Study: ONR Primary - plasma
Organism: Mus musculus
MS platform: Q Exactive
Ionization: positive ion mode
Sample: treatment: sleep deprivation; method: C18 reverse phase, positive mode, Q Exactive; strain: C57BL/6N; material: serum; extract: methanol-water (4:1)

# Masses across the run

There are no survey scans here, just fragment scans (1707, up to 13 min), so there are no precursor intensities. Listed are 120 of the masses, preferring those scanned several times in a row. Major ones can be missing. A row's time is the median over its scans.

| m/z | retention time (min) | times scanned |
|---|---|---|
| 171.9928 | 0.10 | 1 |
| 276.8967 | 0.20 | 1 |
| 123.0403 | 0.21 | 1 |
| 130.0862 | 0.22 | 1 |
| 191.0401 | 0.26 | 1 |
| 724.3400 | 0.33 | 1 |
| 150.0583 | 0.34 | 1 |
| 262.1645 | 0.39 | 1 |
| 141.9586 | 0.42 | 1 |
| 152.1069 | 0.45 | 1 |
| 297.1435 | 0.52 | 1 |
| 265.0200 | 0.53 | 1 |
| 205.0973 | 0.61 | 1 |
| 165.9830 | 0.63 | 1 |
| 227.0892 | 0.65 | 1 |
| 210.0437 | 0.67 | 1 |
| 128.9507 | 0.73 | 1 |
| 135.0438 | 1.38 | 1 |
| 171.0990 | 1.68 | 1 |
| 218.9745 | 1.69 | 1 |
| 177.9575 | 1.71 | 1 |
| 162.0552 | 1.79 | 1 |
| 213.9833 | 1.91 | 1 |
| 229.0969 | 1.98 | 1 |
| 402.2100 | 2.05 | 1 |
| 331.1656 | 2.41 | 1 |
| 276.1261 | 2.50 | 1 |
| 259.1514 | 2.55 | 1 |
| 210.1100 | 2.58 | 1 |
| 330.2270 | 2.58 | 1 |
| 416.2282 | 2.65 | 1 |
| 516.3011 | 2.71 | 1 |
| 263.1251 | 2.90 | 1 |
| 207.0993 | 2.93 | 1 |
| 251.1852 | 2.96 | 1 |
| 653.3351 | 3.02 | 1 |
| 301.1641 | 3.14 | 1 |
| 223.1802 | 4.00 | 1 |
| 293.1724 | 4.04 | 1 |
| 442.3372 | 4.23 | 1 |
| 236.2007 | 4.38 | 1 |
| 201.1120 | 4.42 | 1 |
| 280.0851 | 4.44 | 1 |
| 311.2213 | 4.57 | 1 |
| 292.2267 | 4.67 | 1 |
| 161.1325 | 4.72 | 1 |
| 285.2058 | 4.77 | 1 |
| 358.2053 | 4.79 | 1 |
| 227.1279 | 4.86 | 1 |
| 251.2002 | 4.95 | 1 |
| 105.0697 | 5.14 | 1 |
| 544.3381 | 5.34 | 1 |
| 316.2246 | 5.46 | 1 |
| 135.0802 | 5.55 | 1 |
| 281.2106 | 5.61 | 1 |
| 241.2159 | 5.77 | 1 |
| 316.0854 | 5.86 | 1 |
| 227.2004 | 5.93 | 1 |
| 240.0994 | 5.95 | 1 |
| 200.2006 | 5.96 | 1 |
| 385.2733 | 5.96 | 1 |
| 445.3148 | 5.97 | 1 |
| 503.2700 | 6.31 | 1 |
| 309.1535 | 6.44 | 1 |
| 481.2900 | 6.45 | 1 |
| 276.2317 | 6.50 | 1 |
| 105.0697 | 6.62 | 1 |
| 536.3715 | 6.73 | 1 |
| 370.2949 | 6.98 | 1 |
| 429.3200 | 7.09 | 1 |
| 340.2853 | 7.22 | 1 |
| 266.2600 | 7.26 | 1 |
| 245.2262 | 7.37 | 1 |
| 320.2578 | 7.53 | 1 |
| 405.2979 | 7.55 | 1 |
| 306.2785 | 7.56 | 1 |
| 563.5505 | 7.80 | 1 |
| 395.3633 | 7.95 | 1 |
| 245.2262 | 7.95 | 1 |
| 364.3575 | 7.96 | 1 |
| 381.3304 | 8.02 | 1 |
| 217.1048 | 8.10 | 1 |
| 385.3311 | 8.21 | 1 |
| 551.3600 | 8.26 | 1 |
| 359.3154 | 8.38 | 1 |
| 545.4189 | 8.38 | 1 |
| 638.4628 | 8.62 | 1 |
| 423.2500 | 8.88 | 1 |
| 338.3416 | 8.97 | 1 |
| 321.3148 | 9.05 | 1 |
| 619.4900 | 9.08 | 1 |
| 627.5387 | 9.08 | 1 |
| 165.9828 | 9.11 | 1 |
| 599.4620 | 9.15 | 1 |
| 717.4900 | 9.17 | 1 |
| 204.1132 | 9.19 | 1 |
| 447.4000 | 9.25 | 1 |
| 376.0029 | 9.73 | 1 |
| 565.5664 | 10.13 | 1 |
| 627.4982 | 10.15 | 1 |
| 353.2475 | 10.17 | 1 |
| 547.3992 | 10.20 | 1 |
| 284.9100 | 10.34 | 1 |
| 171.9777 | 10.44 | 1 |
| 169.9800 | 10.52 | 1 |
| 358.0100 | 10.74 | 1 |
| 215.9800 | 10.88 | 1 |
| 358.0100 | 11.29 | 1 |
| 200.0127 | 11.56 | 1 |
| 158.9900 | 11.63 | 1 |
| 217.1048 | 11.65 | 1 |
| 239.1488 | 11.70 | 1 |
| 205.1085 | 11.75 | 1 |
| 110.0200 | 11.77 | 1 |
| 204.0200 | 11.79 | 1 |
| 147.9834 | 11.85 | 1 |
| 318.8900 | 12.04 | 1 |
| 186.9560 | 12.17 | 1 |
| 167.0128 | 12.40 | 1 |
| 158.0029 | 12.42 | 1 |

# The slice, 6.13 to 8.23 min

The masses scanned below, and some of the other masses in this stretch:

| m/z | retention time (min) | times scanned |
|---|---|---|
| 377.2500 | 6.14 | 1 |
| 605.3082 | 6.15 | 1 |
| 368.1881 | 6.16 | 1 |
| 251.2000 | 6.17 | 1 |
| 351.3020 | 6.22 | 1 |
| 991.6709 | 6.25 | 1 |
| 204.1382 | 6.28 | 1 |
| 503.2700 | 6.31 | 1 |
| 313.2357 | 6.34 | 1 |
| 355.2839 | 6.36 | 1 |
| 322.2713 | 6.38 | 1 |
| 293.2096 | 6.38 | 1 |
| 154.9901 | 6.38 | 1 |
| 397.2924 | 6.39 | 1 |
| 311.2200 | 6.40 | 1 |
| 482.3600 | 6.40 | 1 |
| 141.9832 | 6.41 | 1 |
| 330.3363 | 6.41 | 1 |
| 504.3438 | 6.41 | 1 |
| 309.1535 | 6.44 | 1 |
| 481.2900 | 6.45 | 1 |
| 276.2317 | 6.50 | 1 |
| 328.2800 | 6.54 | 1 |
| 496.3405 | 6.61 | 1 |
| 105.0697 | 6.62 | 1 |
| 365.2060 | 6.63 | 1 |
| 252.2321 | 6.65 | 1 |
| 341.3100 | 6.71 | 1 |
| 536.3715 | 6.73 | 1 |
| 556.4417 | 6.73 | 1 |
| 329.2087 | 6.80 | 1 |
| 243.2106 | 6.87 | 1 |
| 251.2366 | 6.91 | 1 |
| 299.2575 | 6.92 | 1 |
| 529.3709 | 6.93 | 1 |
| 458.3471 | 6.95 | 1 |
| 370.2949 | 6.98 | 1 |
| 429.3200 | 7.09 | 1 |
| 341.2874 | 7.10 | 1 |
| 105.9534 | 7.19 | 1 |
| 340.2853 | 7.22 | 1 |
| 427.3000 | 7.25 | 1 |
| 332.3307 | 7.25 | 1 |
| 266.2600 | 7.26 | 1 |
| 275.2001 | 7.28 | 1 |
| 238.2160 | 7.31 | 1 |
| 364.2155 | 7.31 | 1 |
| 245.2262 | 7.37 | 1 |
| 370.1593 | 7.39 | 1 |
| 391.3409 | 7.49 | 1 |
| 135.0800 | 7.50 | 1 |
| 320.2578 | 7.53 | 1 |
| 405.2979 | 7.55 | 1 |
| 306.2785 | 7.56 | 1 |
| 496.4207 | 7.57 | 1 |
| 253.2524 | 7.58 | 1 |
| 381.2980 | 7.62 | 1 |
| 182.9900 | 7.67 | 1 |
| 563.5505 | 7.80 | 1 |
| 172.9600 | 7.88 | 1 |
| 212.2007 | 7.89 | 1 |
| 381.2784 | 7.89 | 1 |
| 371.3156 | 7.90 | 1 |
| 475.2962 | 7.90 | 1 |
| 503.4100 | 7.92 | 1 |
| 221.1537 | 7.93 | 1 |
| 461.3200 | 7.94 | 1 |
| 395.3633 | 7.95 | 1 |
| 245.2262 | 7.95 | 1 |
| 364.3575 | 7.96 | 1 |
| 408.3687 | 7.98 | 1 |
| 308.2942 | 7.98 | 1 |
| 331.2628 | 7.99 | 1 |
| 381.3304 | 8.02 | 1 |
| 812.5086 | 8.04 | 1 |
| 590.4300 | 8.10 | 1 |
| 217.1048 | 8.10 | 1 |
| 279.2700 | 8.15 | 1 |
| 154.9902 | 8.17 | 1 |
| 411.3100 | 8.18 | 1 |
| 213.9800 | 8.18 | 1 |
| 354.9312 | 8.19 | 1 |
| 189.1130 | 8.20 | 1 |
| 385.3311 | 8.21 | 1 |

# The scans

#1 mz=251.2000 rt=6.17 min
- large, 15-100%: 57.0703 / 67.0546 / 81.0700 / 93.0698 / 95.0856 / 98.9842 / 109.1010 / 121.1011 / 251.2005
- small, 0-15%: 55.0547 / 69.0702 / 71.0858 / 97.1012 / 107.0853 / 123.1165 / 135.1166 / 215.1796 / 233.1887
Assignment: Assigned product ions: 95.0856 C7H11+, 81.0700 C6H9+. C16H27O2+; most likely C16H26O2 as [M+H]+. No structure assigned. (p = 0.78).
Possible structures for C16H26O2 [M+H]+ (probability):
  Sclareolide, CC1(C)CCCC2(C)C1CCC1(C)OC(=O)CC12 0.23
  1-oxacycloheptadec-13-yn-2-one, O=C1CCCCCCCCCCC#CCCCO1 0.12
  none of these 0.65

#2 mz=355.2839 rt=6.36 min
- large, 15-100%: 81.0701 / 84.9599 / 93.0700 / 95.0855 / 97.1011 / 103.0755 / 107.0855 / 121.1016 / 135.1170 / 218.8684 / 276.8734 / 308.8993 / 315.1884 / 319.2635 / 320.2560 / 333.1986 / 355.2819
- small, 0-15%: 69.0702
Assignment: Losses from the precursor: 2 H2O to 319.2635. Tentative composition C21H39O4+. Another ion of the same compound would help confirm this.

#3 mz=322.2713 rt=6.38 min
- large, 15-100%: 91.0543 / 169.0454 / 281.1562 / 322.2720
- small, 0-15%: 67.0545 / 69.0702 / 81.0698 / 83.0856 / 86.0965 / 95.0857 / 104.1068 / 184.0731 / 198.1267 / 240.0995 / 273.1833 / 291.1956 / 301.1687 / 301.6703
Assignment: Small ions: 104.1068 C5H14NO+, 91.0543 C7H7+, 83.0856 C6H11+, 81.0698 C6H9+, 69.0702 C5H9+. No formula scored well. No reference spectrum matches.

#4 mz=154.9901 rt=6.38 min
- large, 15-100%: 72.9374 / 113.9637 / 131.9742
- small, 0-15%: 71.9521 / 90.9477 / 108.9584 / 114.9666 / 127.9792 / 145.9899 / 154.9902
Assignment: Reads as inorganic or metal-containing ion. (p = 0.80)

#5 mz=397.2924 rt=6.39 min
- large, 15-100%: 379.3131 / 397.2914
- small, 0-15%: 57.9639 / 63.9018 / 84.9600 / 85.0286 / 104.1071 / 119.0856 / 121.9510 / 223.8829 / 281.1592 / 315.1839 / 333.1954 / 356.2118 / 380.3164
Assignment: Small ions: 119.0856 C9H11+, 104.1071 C5H14NO+, 85.0286 C4H5O2+. No formula scored well. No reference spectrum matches.

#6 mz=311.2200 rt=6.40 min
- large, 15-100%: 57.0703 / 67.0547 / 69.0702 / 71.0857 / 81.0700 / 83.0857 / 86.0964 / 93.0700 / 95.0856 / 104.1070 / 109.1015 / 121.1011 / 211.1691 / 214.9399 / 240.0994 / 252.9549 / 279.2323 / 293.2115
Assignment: Small ions: 104.1070 C5H14NO+, 95.0856 C7H11+, 86.0964 C5H12N+, 81.0700 C6H9+, 67.0547 C5H7+. No formula scored well. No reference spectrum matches.

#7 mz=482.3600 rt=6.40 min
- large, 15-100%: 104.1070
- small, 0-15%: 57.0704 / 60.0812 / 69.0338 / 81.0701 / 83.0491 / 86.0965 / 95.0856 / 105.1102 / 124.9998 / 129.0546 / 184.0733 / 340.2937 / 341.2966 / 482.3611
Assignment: Peaks explained: 184.0733 C5H15NO4P+, 104.1070 C5H14NO+, 86.0965 C5H12N+. Lipid LPC O-16:0 (C24H52NO6P, [M+H]+), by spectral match. Branching and the place of the chain on the backbone are not determined. (ether lysophosphatidylcholine)

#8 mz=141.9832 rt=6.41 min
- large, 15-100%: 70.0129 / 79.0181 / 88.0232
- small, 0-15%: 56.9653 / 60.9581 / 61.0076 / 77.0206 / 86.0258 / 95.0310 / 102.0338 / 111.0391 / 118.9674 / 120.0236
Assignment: Small ions: 79.0181 C5H3O+. No formula scored well. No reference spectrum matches.

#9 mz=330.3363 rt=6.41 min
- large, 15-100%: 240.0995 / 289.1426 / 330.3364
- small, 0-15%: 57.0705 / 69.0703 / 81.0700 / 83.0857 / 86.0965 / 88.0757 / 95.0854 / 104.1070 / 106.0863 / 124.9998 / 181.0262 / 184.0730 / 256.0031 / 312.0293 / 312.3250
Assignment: Losses from the precursor: H2O to 312.3250. Small ions: 106.0863 C4H12NO2+, 104.1070 C5H14NO+, 88.0757 C4H10NO+, 86.0965 C5H12N+, 81.0700 C6H9+. No formula scored well. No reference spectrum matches.

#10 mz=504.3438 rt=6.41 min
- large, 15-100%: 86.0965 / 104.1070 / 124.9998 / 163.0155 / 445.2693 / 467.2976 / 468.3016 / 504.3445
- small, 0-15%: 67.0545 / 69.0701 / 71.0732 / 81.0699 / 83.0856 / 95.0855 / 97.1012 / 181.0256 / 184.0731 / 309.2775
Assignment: Appears at about the same time as scan 7, and the two masses fit one molecule, C24H52NO6P, as [M+H]+ there and [M+Na]+ here. Likely the lipid LPC O-16:0 (C24H52NO6P, [M+Na]+). Another ion of the same compound would help confirm this. (p = 0.71)

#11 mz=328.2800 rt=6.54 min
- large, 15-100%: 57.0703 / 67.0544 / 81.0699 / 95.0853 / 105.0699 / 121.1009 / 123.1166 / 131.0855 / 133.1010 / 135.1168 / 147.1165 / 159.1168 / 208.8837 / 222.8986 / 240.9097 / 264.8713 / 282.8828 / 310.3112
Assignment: Small ions: 123.1166 C9H15+, 121.1009 C9H13+, 105.0699 C8H9+, 95.0853 C7H11+, 81.0699 C6H9+. No formula scored well. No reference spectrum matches.

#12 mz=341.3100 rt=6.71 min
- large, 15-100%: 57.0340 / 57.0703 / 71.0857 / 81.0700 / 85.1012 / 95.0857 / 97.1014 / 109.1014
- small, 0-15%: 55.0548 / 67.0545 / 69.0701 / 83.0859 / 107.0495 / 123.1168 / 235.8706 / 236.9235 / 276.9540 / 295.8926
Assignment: Small ions: 109.1014 C8H13+, 95.0857 C7H11+, 85.1012 C6H13+, 71.0857 C5H11+, 57.0703 C4H9+. No formula scored well. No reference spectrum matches.

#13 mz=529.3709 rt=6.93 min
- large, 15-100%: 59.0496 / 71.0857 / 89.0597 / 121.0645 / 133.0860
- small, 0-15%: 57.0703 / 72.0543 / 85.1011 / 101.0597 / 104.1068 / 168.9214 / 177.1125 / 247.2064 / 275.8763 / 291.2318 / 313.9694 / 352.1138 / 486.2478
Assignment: Assigned product ions: 121.0645 C8H9O+, 71.0857 C5H11+, 59.0496 C3H7O+, 57.0703 C4H9+. [M+H]+ of C29H52O8; a weak lead is CCCCCCCCCc1ccc(OCCOCCOCCOCCOCCOCCOCCO)cc1 or something close to it. (p = 0.52). Likely class: Phenol ethers.
Possible structures for C29H52O8 [M+H]+ (probability):
  CCCCCCCCCc1ccc(OCCOCCOCCOCCOCCOCCOCCO)cc1 0.43
  CCCCCCC(C)(C)c1ccc(OCCOCCOCCOCCOCCOCCOCCO)cc1 0.05
  CCCCCCCCCc1ccccc1OCCOCCOCCOCCOCCOCCOCCO 0.03
  none of these 0.49

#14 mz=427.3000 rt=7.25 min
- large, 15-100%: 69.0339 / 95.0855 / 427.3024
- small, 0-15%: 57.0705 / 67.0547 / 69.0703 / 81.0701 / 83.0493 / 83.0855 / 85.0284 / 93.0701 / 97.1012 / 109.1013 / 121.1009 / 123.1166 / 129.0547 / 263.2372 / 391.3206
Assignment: Small ions: 129.0547 C6H9O3+, 95.0855 C7H11+, 81.0701 C6H9+, 69.0339 C4H5O+, 67.0547 C5H7+. No formula scored well. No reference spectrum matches.

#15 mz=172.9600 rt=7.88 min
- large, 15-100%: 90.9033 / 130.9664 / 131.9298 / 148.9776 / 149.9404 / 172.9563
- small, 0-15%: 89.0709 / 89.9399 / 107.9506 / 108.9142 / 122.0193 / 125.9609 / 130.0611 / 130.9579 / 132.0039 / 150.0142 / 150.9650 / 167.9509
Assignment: Reads as inorganic or metal-containing ion. (p = 0.80)

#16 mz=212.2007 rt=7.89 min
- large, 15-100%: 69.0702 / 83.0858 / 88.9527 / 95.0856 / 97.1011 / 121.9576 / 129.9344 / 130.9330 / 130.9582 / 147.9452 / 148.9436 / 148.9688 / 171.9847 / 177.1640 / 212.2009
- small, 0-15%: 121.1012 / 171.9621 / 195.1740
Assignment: Losses from the precursor: NH3 to 195.1740, H2O + NH3 to 177.1640. The ion is C13H26NO+. This scan alone may not settle the call. Much of the strong signal is not assigned to this ion.

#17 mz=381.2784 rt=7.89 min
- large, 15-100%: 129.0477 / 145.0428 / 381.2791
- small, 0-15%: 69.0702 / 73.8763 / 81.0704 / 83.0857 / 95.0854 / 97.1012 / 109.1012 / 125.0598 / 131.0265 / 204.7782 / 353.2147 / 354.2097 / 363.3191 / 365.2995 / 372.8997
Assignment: Small ions: 125.0598 C7H9O2+, 109.1012 C8H13+, 83.0857 C6H11+, 81.0704 C6H9+, 69.0702 C5H9+. No formula scored well. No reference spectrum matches.

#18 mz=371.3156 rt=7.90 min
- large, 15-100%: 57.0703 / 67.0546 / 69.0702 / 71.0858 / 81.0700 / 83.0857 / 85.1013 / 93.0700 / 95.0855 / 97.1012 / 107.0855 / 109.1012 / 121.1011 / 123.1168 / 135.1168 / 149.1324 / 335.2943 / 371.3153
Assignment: Losses from the precursor: 2 H2O to 335.2943. Likely Docosanedioate, O=C(O)CCCCCCCCCCCCCCCCCCCCC(=O)O or a close isomer (C22H42O4, [M+H]+). (p = 0.70) Likely class: Fatty Acyls.

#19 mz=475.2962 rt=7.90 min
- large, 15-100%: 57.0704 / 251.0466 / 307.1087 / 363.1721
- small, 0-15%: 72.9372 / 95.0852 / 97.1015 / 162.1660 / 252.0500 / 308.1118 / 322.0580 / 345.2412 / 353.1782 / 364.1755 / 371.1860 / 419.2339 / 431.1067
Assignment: Losses from the precursor: C4H8 to 419.2339. C28H44O4P+; most likely C28H43O4P as [M+H]+. No structure assigned. (p = 0.89) Likely class: Organic phosphoric acids and derivatives.

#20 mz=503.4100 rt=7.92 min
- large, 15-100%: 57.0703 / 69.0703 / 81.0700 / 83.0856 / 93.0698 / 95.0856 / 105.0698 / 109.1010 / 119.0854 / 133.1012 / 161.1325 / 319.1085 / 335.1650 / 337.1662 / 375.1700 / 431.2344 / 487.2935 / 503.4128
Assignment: Small ions: 109.1010 C8H13+, 95.0856 C7H11+, 93.0698 C7H9+, 81.0700 C6H9+, 57.0703 C4H9+. No formula scored well. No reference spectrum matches.

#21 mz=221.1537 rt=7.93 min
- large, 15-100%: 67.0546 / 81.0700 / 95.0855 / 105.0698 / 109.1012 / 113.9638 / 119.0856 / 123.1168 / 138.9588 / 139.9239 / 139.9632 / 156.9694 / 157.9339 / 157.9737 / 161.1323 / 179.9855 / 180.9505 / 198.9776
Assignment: Losses from the precursor: C2H4O2 to 161.1323. Tentative composition C14H21O2+. This scan alone may not settle the call.

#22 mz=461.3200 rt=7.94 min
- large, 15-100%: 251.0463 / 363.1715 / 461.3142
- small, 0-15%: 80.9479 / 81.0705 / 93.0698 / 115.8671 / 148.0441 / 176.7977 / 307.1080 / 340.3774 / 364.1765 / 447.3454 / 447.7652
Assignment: Small ions: 93.0698 C7H9+, 81.0705 C6H9+. No formula scored well. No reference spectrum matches.

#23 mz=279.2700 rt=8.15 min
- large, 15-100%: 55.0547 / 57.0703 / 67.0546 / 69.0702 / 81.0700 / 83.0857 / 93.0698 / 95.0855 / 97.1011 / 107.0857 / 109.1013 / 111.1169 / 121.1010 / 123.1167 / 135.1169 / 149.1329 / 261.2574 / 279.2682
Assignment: Small ions: 97.1011 C7H13+, 95.0855 C7H11+, 83.0857 C6H11+, 81.0700 C6H9+, 67.0546 C5H7+. No formula scored well. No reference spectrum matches.

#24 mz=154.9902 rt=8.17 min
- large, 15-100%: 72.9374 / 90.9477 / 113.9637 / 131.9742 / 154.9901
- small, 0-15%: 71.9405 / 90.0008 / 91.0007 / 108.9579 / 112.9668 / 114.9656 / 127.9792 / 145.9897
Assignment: Reads as inorganic or metal-containing ion. (p = 0.80)

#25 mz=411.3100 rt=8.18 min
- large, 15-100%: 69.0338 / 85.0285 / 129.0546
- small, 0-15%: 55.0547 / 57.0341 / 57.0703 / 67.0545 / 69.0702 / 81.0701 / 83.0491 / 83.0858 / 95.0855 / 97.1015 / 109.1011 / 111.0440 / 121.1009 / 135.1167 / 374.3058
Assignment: [M+H-H2O]+ of C24H44O6; a weak lead is Sorbitan monooleate, CCCCCCCCC=CCCCCCCCC(=O)OCC(O)C1OCC(O)C1O or something close to it. (p = 0.51).
Possible structures (probability):
  Sorbitan monooleate, CCCCCCCCC=CCCCCCCCC(=O)OCC(O)C1OCC(O)C1O as [M+H-H2O]+ 0.42
  CCCCCCCCC=CCCCCCCCC(=O)OC1COC2C(O)COC12 as [M+H]+ 0.22
  CCCCCCCCC=CCCCCCCCC(=O)OC(CO)C1OCC(O)C1O as [M+H-H2O]+ 0.05
  none of these 0.31

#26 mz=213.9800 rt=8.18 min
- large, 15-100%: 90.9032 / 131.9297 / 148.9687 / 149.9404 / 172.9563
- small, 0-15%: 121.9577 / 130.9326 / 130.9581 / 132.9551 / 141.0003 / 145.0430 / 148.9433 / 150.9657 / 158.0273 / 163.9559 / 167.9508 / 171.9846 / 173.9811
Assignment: Reads as inorganic or metal-containing ion. (p = 0.80)

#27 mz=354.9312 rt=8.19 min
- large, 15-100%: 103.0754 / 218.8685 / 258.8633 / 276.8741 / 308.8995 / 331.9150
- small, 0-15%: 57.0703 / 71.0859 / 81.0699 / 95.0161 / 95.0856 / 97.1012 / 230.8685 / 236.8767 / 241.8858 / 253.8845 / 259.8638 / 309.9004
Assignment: Reads as inorganic or metal-containing ion. (p = 0.80)

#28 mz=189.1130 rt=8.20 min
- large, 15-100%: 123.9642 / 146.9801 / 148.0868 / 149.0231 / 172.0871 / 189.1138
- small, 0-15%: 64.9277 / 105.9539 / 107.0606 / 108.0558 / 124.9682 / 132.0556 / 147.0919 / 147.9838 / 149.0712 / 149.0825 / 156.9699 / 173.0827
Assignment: Losses from the precursor: NH3 to 172.0871. The ion is C10H13N4+. May be an in-source fragment.

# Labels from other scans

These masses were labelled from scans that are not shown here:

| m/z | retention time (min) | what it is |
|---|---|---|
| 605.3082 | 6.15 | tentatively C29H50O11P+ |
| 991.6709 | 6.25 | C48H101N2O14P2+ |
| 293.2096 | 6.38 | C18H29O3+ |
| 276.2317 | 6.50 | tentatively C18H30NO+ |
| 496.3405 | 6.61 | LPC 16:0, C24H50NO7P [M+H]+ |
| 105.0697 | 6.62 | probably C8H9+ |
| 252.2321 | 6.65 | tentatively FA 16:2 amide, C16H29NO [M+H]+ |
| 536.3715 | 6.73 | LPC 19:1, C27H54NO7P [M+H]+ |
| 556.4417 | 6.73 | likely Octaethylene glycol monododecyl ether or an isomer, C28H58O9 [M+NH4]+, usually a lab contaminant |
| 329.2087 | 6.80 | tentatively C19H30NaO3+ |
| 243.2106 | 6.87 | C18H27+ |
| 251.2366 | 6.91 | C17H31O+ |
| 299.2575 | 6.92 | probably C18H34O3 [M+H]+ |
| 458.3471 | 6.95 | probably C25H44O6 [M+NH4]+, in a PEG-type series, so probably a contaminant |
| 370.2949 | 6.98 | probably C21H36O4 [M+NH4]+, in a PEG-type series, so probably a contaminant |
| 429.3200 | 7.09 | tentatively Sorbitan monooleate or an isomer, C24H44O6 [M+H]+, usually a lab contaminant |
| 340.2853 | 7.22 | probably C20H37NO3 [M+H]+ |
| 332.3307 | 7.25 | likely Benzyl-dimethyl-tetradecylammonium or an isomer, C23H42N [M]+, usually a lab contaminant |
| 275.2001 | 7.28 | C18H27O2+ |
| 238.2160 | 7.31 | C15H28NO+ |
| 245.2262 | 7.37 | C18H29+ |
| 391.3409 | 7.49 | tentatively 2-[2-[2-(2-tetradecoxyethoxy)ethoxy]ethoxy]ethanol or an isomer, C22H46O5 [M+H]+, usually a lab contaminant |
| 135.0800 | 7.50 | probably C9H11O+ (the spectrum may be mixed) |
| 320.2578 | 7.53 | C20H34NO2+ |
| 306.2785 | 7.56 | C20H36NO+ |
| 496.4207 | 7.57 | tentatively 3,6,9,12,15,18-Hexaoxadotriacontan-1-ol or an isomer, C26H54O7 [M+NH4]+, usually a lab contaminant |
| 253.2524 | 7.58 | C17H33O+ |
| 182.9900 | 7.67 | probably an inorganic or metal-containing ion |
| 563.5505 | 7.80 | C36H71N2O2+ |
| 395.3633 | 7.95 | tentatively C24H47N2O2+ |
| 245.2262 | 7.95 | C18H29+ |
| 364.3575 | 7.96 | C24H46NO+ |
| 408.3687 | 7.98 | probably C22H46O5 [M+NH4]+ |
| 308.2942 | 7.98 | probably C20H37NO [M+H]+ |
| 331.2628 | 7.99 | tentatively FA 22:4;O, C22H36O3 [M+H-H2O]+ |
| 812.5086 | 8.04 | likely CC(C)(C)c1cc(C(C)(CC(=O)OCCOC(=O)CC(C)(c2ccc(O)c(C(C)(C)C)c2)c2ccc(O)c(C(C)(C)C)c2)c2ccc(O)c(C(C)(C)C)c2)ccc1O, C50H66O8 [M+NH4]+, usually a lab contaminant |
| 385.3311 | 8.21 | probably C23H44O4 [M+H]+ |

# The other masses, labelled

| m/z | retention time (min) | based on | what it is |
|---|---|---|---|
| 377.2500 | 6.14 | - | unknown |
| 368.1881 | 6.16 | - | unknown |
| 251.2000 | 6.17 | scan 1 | probably C16H26O2 [M+H]+ |
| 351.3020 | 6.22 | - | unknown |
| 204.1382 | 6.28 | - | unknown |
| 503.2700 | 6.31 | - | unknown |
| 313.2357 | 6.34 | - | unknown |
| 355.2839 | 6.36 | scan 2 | tentatively C21H39O4+ |
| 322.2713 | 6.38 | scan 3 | unknown |
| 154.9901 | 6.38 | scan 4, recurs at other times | probably an inorganic or metal-containing ion (perhaps background, or a peak's tail) |
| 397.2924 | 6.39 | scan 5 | unknown |
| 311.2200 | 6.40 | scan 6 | unknown |
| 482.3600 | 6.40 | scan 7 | putatively LPC O-16:0, C24H52NO6P [M+H]+ |
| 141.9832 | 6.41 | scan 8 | unknown |
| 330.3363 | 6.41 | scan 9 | unknown |
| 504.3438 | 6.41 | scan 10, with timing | probably [M+Na]+ of the molecule that gives 482.3600 (putatively LPC O-16:0) |
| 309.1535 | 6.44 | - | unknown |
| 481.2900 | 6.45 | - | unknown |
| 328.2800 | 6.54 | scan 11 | unknown |
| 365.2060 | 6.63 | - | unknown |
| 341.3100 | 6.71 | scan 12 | unknown |
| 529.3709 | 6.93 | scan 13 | tentatively CCCCCCCCCc1ccc(OCCOCCOCCOCCOCCOCCOCCO)cc1 or an isomer, C29H52O8 [M+H]+, usually a lab contaminant |
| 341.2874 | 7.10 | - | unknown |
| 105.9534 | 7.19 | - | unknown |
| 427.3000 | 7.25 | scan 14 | unknown |
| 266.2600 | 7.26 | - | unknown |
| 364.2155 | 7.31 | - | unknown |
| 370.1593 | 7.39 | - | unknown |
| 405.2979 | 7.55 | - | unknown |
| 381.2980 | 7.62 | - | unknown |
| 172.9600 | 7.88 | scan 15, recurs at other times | probably an inorganic or metal-containing ion (perhaps background, or a peak's tail) |
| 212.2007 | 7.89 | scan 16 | probably C13H26NO+ (the spectrum may be mixed) |
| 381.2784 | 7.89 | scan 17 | unknown |
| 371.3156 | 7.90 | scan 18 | likely Docosanedioate or an isomer, C22H42O4 [M+H]+ |
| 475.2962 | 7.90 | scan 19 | probably C28H43O4P [M+H]+ |
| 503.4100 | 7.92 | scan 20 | unknown |
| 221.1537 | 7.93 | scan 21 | tentatively C14H21O2+ |
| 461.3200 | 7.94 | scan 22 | unknown |
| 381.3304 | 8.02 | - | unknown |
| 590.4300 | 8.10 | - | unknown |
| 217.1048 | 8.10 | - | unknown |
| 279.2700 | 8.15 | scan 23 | unknown |
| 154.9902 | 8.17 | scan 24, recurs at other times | probably an inorganic or metal-containing ion (perhaps background, or a peak's tail) |
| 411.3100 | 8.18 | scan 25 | tentatively Sorbitan monooleate or an isomer, C24H44O6 [M+H-H2O]+, usually a lab contaminant |
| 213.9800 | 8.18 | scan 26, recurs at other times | probably an inorganic or metal-containing ion (perhaps background, or a peak's tail) |
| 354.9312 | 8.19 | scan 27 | probably an inorganic or metal-containing ion |
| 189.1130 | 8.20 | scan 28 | probably C10H13N4+ |

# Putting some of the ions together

- At 6.40 min, 2 masses probably come from one molecule, putatively LPC O-16:0 (C24H52NO6P): 482.3600 [M+H]+ and 504.3438 [M+Na]+.